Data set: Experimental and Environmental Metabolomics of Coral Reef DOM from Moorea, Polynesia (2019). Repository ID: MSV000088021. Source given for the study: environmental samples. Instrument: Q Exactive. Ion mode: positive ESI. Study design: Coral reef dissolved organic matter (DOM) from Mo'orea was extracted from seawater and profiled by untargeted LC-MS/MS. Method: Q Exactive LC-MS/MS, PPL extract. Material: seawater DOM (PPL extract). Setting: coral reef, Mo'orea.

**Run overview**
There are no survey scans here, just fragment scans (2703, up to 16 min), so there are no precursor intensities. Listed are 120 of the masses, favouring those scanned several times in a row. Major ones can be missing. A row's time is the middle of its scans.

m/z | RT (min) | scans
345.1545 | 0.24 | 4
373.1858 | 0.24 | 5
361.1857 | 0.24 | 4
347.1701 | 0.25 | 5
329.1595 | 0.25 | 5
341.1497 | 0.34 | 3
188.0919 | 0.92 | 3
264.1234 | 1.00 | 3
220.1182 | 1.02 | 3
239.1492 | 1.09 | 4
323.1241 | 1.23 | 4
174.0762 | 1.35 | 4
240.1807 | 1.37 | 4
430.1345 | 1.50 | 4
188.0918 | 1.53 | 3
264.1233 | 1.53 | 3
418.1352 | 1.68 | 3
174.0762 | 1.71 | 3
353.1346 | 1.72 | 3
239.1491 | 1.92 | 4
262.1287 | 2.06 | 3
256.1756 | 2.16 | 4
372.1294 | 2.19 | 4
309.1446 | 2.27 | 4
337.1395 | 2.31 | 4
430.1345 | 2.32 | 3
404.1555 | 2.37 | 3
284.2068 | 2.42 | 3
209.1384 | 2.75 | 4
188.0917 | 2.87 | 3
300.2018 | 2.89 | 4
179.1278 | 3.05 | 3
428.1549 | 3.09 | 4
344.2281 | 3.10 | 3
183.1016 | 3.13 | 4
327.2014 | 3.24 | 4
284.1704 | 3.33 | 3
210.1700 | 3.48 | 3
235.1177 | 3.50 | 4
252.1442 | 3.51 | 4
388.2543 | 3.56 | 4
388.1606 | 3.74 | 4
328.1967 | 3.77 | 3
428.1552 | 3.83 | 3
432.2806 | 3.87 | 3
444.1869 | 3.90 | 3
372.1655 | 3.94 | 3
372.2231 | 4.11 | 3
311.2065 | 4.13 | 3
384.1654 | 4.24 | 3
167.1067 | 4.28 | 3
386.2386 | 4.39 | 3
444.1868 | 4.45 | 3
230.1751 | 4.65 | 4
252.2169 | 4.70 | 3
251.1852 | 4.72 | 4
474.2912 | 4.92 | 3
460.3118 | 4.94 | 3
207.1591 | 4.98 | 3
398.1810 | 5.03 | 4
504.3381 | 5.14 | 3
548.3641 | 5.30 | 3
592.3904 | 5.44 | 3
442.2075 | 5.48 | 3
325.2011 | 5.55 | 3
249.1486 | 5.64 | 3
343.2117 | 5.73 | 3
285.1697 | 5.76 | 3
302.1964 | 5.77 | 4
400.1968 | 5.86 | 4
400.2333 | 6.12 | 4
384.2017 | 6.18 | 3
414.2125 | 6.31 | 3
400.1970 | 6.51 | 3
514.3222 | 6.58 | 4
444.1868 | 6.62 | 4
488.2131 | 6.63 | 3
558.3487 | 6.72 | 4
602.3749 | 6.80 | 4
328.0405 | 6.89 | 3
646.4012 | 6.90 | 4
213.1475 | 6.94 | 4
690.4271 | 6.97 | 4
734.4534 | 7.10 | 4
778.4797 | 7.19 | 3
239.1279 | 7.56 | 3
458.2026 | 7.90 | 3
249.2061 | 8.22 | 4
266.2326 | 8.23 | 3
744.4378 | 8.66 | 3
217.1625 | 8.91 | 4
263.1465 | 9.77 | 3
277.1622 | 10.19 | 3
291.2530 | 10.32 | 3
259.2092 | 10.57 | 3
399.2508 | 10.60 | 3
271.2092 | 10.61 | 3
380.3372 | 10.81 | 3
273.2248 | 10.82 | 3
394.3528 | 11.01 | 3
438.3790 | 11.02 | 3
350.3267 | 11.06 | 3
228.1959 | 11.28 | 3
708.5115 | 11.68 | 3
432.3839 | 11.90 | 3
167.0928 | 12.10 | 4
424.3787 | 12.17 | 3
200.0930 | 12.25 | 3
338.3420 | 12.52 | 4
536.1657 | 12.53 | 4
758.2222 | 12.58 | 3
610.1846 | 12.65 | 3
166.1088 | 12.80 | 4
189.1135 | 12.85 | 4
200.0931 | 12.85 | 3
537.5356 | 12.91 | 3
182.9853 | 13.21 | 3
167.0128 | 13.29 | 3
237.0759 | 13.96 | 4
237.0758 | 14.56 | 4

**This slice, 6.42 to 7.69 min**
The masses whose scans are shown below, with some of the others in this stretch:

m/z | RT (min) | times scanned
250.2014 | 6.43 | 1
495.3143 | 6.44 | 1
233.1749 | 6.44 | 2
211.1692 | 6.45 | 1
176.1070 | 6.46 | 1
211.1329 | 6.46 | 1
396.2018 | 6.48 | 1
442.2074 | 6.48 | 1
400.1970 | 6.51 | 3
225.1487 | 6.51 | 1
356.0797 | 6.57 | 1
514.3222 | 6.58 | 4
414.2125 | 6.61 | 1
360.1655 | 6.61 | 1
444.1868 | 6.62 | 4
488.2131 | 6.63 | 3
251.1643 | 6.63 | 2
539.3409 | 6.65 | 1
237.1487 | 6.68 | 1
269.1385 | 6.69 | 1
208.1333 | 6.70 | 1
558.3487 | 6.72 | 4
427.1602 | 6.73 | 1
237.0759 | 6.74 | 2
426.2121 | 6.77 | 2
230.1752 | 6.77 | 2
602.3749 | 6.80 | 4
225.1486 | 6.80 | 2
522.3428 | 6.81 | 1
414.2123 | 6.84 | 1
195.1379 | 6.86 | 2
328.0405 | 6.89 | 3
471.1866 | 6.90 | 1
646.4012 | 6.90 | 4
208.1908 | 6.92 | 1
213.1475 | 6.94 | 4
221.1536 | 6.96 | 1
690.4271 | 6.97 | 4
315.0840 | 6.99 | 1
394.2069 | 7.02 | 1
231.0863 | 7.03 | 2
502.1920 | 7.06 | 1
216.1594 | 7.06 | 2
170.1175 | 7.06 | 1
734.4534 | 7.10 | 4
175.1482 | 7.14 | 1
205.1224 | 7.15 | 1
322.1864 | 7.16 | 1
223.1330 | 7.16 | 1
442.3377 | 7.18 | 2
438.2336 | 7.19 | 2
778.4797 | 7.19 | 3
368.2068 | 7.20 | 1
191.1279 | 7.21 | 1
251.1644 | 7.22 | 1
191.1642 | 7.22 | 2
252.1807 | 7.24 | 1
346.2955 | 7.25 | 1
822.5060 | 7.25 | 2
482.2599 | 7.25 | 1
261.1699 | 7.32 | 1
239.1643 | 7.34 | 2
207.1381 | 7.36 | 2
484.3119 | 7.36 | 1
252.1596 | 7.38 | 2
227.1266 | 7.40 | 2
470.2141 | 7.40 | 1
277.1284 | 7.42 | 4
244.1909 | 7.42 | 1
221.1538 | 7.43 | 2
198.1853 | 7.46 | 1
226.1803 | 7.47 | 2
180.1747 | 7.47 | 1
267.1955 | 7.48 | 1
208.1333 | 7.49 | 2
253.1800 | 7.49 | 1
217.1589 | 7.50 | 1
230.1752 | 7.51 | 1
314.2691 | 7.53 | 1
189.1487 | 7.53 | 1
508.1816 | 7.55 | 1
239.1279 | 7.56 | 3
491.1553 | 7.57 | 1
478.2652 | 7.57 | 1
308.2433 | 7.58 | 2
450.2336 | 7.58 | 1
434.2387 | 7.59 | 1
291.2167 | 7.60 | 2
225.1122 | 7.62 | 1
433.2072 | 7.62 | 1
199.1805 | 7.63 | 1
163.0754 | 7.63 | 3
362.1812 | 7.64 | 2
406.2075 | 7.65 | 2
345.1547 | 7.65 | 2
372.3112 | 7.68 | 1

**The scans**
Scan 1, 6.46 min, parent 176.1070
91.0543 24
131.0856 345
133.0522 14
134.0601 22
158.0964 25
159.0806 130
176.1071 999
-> Ion formula C11H14NO+; adduct and structure open. Confidence 1.00.

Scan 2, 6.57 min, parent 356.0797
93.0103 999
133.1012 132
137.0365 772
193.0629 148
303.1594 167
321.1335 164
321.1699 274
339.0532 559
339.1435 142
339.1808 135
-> Likely formula C11H21Cl3O5 ([M+NH4]+, ion C11H25Cl3NO5+). Confidence 0.96.

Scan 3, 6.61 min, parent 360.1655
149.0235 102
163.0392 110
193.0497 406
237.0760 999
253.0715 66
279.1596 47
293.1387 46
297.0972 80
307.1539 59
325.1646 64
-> Ion formula probably C16H26NO8+. Some main peaks are unassigned, so the spectrum may be mixed.

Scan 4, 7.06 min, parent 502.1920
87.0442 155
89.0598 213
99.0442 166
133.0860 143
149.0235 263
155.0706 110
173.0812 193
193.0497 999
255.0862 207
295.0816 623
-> Peaks explained: 295.0816 C14H15O7+, 193.0497 C10H9O4+, 149.0235 C8H5O3+. Likely formula C22H28O12 ([M+NH4]+, ion C22H32NO12+). Confidence 0.99.

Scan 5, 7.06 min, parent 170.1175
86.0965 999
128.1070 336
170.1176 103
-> Fragment formulas: 128.1070 C7H14NO+, 86.0965 C5H12N+. Ion formula C9H16NO2+; adduct and structure open. May be an in-source fragment. Confidence 0.99.

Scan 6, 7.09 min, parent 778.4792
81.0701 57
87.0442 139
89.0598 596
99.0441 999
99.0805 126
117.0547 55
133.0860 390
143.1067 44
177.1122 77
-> Likely formula C35H68O17 ([M+NH4]+, ion C35H72NO17+). Confidence 0.99.
Structure candidates for C35H68O17 [M+NH4]+, most likely first: C#CCOCCOCCOCCOCCOCCOCCOCCOCCOCCOCCOCCOCCOCCOCCOCCOCCO: 0.16; not listed: 0.84

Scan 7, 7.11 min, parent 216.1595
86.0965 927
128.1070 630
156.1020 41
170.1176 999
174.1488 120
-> [M+H]+ of C11H21NO3: Ethyl 3-(N-butylacetamido)propionate, CCCCN(CCC(=O)OCC)C(C)=O. Confidence 0.96. Likely class: Carboxylic acids and derivatives.
Structure candidates for C11H21NO3 [M+H]+, most likely first: Ethyl 3-(N-butylacetamido)propionate, CCCCN(CCC(=O)OCC)C(C)=O: 0.96; not listed: 0.04

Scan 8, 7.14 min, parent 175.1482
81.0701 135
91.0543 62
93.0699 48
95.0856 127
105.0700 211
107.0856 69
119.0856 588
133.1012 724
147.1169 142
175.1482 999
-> Ion formula C13H19+; adduct and structure open. Confidence 1.00.
Structure candidates for C13H20O [M+H-H2O]+, most likely first: 2,5,5-trimethyl-1,3,6,7-tetrahydronaphthalen-2-ol, CC1(O)CC=C2C(=CCCC2(C)C)C1: 0.12; CC1=CC2=CC(O)CC(C)(C)C2CC1 (in silico): 0.03; not listed: 0.85

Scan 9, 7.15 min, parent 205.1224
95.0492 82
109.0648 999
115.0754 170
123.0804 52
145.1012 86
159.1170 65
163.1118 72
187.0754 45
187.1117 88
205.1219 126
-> Ion formula C13H17O2+; adduct and structure open. Confidence 1.00.

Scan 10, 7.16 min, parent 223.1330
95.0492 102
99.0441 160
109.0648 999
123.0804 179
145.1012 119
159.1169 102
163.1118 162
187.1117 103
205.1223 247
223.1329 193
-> Fragments: 205.1223 C13H17O2+, 123.0804 C8H11O+, 109.0648 C7H9O+. Ion formula C13H19O3+; adduct and structure open. Confidence 1.00.

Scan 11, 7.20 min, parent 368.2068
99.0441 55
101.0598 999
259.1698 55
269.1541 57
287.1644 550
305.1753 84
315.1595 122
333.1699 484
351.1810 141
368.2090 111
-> Assigned ions: 287.1644 C18H23O3+, 101.0598 C5H9O2+. Likely formula C19H26O6 ([M+NH4]+, ion C19H30NO6+). Confidence 0.97.

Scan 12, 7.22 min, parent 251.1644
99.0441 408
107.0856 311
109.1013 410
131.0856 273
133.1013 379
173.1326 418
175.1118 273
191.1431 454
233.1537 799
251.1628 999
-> Likely formula C15H22O3 ([M+H]+, ion C15H23O3+). Confidence 0.87.

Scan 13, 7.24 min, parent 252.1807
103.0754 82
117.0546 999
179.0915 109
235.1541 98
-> Ion formula C11H26NO5+; adduct and structure open. Confidence 1.00. Likely class: Carboxylic acids and derivatives.

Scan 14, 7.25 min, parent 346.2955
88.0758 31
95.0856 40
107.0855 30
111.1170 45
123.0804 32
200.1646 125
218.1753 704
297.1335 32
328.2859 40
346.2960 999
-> Ion formula probably C19H40NO4+. Confidence 0.84.

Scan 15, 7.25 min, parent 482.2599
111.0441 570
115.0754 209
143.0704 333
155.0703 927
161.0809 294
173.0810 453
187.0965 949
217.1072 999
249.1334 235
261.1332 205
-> Assigned ions: 217.1072 C10H17O5+, 187.0965 C9H15O4+, 155.0703 C8H11O3+, 111.0441 C6H7O2+. Likely formula C21H36O11 ([M+NH4]+, ion C21H40NO11+). Confidence 0.96.

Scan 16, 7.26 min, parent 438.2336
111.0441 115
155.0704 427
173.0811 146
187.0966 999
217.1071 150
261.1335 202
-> Likely formula C19H32O10 ([M+NH4]+, ion C19H36NO10+). Confidence 0.96. Likely class: Carboxylic acids and derivatives.

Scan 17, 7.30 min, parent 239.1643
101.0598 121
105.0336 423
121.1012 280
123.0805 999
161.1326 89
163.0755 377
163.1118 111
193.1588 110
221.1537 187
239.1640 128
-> Ion formula C14H23O3+; adduct and structure open. Confidence 1.00.

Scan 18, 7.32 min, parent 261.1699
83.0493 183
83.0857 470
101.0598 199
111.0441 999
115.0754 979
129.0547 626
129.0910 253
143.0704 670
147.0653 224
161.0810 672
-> Likely formula C13H24O5 ([M+H]+, ion C13H25O5+). Confidence 0.99.
Structure candidates for C13H24O5 [M+H]+, most likely first: 6-O-(6-hydroxyhexyl) 1-O-methyl hexanedioate, COC(=O)CCCCC(=O)OCCCCCCO: 0.10; not listed: 0.90

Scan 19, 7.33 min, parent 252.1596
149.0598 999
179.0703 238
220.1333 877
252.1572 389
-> Likely formula C14H21NO3 ([M+H]+, ion C14H22NO3+). Confidence 1.00.
Structure candidates for C14H21NO3 [M+H]+, most likely first: CCN(CC)C(=O)c1cccc(C(OC)OC)c1 (in silico): 0.14; N,N-diethyl-4-methoxy-3-(methoxymethyl)benzamide, CCN(CC)C(=O)c1ccc(OC)c(COC)c1: 0.04; not listed: 0.82

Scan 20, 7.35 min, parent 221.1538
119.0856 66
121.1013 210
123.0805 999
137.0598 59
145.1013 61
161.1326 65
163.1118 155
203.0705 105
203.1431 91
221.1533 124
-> Ion formula C14H21O2+; adduct and structure open. Confidence 1.00.

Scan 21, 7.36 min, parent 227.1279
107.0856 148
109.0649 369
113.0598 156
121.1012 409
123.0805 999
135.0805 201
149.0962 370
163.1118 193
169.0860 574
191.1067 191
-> Ion formula C12H19O4+; adduct and structure open. Confidence 1.00.

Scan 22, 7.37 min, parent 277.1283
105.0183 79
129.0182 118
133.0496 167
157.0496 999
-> Fragments: 157.0496 C7H9O4+, 133.0496 C5H9O4+, 129.0182 C5H5O4+, 105.0183 C3H5O4+. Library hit: Triethyl citrate; C12H20O7; [M+H]+; CCOC(=O)CC(O)(CC(=O)OCC)C(=O)OCC.

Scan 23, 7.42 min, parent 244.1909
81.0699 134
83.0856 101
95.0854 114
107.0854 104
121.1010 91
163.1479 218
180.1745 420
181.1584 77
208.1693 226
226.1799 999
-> Assigned product ions: 226.1799 C13H24NO2+, 208.1693 C13H22NO+, 180.1745 C12H22N+. Likely formula C13H25NO3 ([M+H]+, ion C13H26NO3+). Confidence 0.99. Likely class: Fatty Acyls.
Structure candidates for C13H25NO3 [M+H]+, most likely first: 13-amino-13-oxotridecanoic acid, NC(=O)CCCCCCCCCCCC(=O)O (in silico): 0.21; not listed: 0.79

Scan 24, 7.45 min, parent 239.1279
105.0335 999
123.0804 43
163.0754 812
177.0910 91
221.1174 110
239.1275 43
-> Fragment formulas: 163.0754 C10H11O2+, 105.0335 C7H5O+. Likely formula C13H18O4 ([M+H]+, ion C13H19O4+). Confidence 0.97.

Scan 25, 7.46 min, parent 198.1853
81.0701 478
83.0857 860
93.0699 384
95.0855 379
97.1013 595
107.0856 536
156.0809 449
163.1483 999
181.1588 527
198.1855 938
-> Fragments: 163.1483 C12H19+, 83.0857 C6H11+. Ion formula C12H24NO+; adduct and structure open. Confidence 1.00.

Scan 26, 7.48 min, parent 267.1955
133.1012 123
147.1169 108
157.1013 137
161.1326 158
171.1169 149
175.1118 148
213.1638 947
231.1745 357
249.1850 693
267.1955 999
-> Assigned product ions: 249.1850 C16H25O2+, 231.1745 C16H23O+, 213.1638 C16H21+, 161.1326 C12H17+. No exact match. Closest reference: aphidicolin, CC1(CO)C(O)CCC2(C)C1CCC1CC3CC12CCC3(O)CO ([M+H-H2O]+ 321.2424), shifted by -54.0470 (-C4H6). That gives C16H27O3+. The link is tentative.

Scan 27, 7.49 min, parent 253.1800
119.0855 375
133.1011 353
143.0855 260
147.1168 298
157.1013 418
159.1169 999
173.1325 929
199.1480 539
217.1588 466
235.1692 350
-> Likely formula C15H24O3 ([M+H]+, ion C15H25O3+). Confidence 0.84.

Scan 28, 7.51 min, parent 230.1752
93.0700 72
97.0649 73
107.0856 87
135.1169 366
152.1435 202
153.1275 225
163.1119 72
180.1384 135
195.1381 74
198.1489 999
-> Likely formula C12H23NO3 ([M+H]+, ion C12H24NO3+). Confidence 1.00.

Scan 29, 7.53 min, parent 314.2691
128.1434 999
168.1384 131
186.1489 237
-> Ion formula C18H36NO3+; adduct and structure open. Confidence 0.99.

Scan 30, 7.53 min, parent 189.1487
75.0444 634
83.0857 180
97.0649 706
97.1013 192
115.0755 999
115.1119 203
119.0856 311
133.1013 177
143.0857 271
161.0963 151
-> Assigned ions: 115.0755 C6H11O2+, 97.0649 C6H9O+, 75.0444 C3H7O2+. Likely formula C10H20O3 ([M+H]+, ion C10H21O3+). Confidence 0.92.

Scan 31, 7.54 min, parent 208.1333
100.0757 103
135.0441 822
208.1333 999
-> Assigned ions: 135.0441 C8H7O2+, 100.0757 C5H10NO+. Ion formula C12H18NO2+; adduct and structure open. Confidence 1.00. Likely class: Benzene and substituted derivatives.

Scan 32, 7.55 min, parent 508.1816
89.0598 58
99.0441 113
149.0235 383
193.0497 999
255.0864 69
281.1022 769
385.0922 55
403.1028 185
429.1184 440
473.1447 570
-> Neutral losses: H2O + NH3 to 473.1447. [M+NH4]+ of C24H26O11; a weak lead is O=C(OCCO)c1ccc(C(=O)OCCOC(=O)c2ccc(C(=O)OCCOCCO)cc2)cc1 or something close to it. Confidence 0.51.
Structure candidates for C24H26O11 [M+NH4]+, most likely first: O=C(OCCO)c1ccc(C(=O)OCCOC(=O)c2ccc(C(=O)OCCOCCO)cc2)cc1: 0.14; not listed: 0.86

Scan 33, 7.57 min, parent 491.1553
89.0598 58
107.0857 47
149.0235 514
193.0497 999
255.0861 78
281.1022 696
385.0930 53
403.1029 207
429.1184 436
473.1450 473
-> Appears at about the same time as scan 32, and the two masses fit one molecule, C24H26O11, as [M+NH4]+ there and [M+H]+ here. So this ion is probably C24H27O11+.

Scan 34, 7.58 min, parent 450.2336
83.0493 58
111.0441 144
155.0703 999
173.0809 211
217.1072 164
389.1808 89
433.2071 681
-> Neutral losses: NH3 to 433.2071. Likely 1,4,7,14,17,20-hexaoxacyclohexacosane-8,13,21,26-tetrone, O=C1CCCCC(=O)OCCOCCOC(=O)CCCCC(=O)OCCOCCO1 (C20H32O10, [M+NH4]+). Confidence 0.73. Likely class: Carboxylic acids and derivatives.
Structure candidates for C20H32O10 [M+NH4]+, most likely first: 1,4,7,14,17,20-hexaoxacyclohexacosane-8,13,21,26-tetrone, O=C1CCCCC(=O)OCCOCCOC(=O)CCCCC(=O)OCCOCCO1: 0.73; not listed: 0.27

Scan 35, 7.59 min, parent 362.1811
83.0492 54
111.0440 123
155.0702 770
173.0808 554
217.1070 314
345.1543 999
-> Ion formula C16H28NO8+; adduct and structure open. Confidence 0.99.

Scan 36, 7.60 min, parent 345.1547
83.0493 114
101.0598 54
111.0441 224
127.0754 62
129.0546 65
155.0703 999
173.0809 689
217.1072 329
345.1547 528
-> Assigned ions: 173.0809 C8H13O4+, 155.0703 C8H11O3+. Ion formula C16H25O8+; adduct and structure open. Confidence 0.92.

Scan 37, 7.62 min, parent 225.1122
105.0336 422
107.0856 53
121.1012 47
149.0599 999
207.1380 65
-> Assigned product ions: 149.0599 C9H9O2+, 121.1012 C9H13+, 107.0856 C8H11+, 105.0336 C7H5O+. Likely formula C12H16O4 ([M+H]+, ion C12H17O4+). Confidence 0.97. Likely class: Benzene and substituted derivatives.
Structure candidates for C12H16O4 [M+H]+, most likely first: 2-(2-methoxyethoxy)ethyl benzoate, COCCOCCOC(=O)c1ccccc1: 0.48; not listed: 0.52

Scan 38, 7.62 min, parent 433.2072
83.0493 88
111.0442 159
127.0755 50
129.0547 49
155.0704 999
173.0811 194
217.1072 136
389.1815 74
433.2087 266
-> Elutes with scan 34, and the two masses fit one molecule, C20H32O10, as [M+NH4]+ there and [M+H]+ here. The ion is then C20H33O10+.

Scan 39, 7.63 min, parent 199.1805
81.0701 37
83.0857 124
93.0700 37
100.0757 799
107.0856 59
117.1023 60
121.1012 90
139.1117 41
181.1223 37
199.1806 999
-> Peaks explained: 139.1117 C9H15O+, 121.1012 C9H13+, 117.1023 C5H13N2O+, 107.0856 C8H11+, 100.0757 C5H10NO+, 83.0857 C6H11+. Likely formula C11H22N2O ([M+H]+, ion C11H23N2O+). Confidence 0.97.

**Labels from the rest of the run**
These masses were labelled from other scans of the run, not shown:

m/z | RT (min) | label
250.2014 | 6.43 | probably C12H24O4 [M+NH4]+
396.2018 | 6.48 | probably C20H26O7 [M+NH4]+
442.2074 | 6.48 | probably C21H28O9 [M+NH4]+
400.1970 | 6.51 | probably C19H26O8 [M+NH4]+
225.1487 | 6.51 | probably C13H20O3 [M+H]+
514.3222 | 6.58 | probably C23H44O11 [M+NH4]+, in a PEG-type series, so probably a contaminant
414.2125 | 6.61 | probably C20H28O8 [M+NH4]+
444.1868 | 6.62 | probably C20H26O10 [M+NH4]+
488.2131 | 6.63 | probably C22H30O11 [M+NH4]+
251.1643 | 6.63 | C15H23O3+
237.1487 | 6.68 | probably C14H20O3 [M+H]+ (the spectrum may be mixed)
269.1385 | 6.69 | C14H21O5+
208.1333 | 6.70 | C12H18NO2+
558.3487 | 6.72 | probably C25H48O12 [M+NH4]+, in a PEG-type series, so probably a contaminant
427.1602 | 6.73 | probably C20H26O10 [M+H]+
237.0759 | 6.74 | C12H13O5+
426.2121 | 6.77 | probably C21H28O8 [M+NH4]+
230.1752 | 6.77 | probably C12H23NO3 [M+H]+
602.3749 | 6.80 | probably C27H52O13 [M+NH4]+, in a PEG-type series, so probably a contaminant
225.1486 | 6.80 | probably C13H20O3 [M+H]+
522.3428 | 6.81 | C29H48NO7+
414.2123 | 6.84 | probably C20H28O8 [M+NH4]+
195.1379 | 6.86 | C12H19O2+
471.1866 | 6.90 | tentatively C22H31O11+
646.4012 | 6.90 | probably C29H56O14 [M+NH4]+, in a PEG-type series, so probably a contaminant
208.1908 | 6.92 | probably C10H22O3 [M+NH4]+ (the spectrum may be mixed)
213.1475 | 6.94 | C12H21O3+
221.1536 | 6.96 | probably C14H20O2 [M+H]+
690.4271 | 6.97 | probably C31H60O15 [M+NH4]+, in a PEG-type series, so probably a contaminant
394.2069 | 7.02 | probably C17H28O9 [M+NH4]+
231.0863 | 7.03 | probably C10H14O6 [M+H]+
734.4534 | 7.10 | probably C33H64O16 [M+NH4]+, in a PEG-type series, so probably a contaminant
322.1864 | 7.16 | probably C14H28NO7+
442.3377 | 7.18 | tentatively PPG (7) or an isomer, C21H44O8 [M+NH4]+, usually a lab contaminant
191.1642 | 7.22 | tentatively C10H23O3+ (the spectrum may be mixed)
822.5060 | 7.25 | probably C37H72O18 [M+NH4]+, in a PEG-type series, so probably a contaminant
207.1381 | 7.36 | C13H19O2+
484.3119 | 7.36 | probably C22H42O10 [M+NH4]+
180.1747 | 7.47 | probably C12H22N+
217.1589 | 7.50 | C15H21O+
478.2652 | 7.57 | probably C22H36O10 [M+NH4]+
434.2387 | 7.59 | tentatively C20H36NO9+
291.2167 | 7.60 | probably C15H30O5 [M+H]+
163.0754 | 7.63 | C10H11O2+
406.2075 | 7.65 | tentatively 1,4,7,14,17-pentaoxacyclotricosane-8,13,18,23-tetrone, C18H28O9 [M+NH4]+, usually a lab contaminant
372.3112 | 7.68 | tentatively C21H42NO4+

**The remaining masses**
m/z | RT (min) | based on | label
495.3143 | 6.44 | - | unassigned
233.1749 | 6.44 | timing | probably [M+H]+ of the molecule that gives 250.2014 (C12H24O4)
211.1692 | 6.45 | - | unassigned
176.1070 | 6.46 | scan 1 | C11H14NO+
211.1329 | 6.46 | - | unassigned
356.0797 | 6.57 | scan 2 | probably C11H21Cl3O5 [M+NH4]+
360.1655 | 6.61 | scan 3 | tentatively C16H26NO8+ (the spectrum may be mixed)
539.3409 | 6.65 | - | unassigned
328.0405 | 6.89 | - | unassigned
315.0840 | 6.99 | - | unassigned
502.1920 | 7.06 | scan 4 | probably C22H28O12 [M+NH4]+
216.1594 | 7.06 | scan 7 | Ethyl 3-(N-butylacetamido)propionate, C11H21NO3 [M+H]+
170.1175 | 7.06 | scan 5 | C9H16NO2+
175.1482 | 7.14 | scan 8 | C13H19+
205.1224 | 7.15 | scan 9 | C13H17O2+
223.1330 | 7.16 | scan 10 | C13H19O3+
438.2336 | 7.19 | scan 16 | probably C19H32O10 [M+NH4]+
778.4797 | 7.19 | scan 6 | probably C35H68O17 [M+NH4]+, in a PEG-type series, so probably a contaminant
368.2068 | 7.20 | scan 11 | probably C19H26O6 [M+NH4]+
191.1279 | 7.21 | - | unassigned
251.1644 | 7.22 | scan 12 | probably C15H22O3 [M+H]+
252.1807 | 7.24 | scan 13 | C11H26NO5+
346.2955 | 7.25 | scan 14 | tentatively C19H40NO4+
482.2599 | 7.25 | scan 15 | probably C21H36O11 [M+NH4]+
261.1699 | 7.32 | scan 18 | probably C13H24O5 [M+H]+
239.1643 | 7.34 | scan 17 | C14H23O3+
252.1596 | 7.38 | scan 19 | probably C14H21NO3 [M+H]+
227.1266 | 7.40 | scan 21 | C12H19O4+
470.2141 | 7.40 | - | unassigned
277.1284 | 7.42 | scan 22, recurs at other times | putatively Triethyl citrate, C12H20O7 [M+H]+, usually a lab contaminant (perhaps background, or a peak's tail)
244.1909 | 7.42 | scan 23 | probably C13H25NO3 [M+H]+
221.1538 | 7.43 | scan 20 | C14H21O2+
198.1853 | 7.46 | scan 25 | C12H24NO+
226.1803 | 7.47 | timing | probably [M+H-H2O]+ of the molecule that gives 244.1909 (C13H25NO3)
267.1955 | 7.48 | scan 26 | C16H27O3+
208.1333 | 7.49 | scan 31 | C12H18NO2+
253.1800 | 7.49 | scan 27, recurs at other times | probably C15H24O3 [M+H]+ (perhaps background, or a peak's tail)
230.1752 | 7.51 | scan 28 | probably C12H23NO3 [M+H]+
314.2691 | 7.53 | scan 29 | C18H36NO3+
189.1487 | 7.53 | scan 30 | probably C10H20O3 [M+H]+
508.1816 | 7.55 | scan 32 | tentatively O=C(OCCO)c1ccc(C(=O)OCCOC(=O)c2ccc(C(=O)OCCOCCO)cc2)cc1 or an isomer, C24H26O11 [M+NH4]+, usually a lab contaminant
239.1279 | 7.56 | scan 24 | probably C13H18O4 [M+H]+
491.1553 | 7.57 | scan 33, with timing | probably [M+H]+ of the molecule that gives 508.1816 (C24H26O11), usually a lab contaminant
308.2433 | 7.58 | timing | probably [M+NH4]+ of the molecule that gives 291.2167 (C15H30O5)
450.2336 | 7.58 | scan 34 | likely 1,4,7,14,17,20-hexaoxacyclohexacosane-8,13,21,26-tetrone, C20H32O10 [M+NH4]+, usually a lab contaminant
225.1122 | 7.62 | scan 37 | probably C12H16O4 [M+H]+
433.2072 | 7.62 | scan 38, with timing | probably [M+H]+ of the molecule that gives 450.2336 (C20H32O10), usually a lab contaminant
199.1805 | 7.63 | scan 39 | probably C11H22N2O [M+H]+
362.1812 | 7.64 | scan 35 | C16H28NO8+
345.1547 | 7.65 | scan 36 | C16H25O8+

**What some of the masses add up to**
- At 6.43 min, 2 masses probably come from one molecule, C12H24O4: 250.2014 [M+NH4]+ and 233.1749 [M+H]+.
- At 7.42 min, 2 masses probably come from one molecule, C13H25NO3: 244.1909 [M+H]+ and 226.1803 [M+H-H2O]+.
- At 7.55 min, 2 masses probably come from one molecule, tentatively O=C(OCCO)c1ccc(C(=O)OCCOC(=O)c2ccc(C(=O)OCCOCCO)cc2)cc1 or an isomer (C24H26O11), usually a lab contaminant: 508.1816 [M+NH4]+ and 491.1553 [M+H]+.
- At 7.58 min, 2 masses probably come from one molecule, likely 1,4,7,14,17,20-hexaoxacyclohexacosane-8,13,21,26-tetrone (C20H32O10), usually a lab contaminant: 450.2336 [M+NH4]+ and 433.2072 [M+H]+.
- At 7.60 min, 2 masses probably come from one molecule, C15H30O5: 291.2167 [M+H]+ and 308.2433 [M+NH4]+.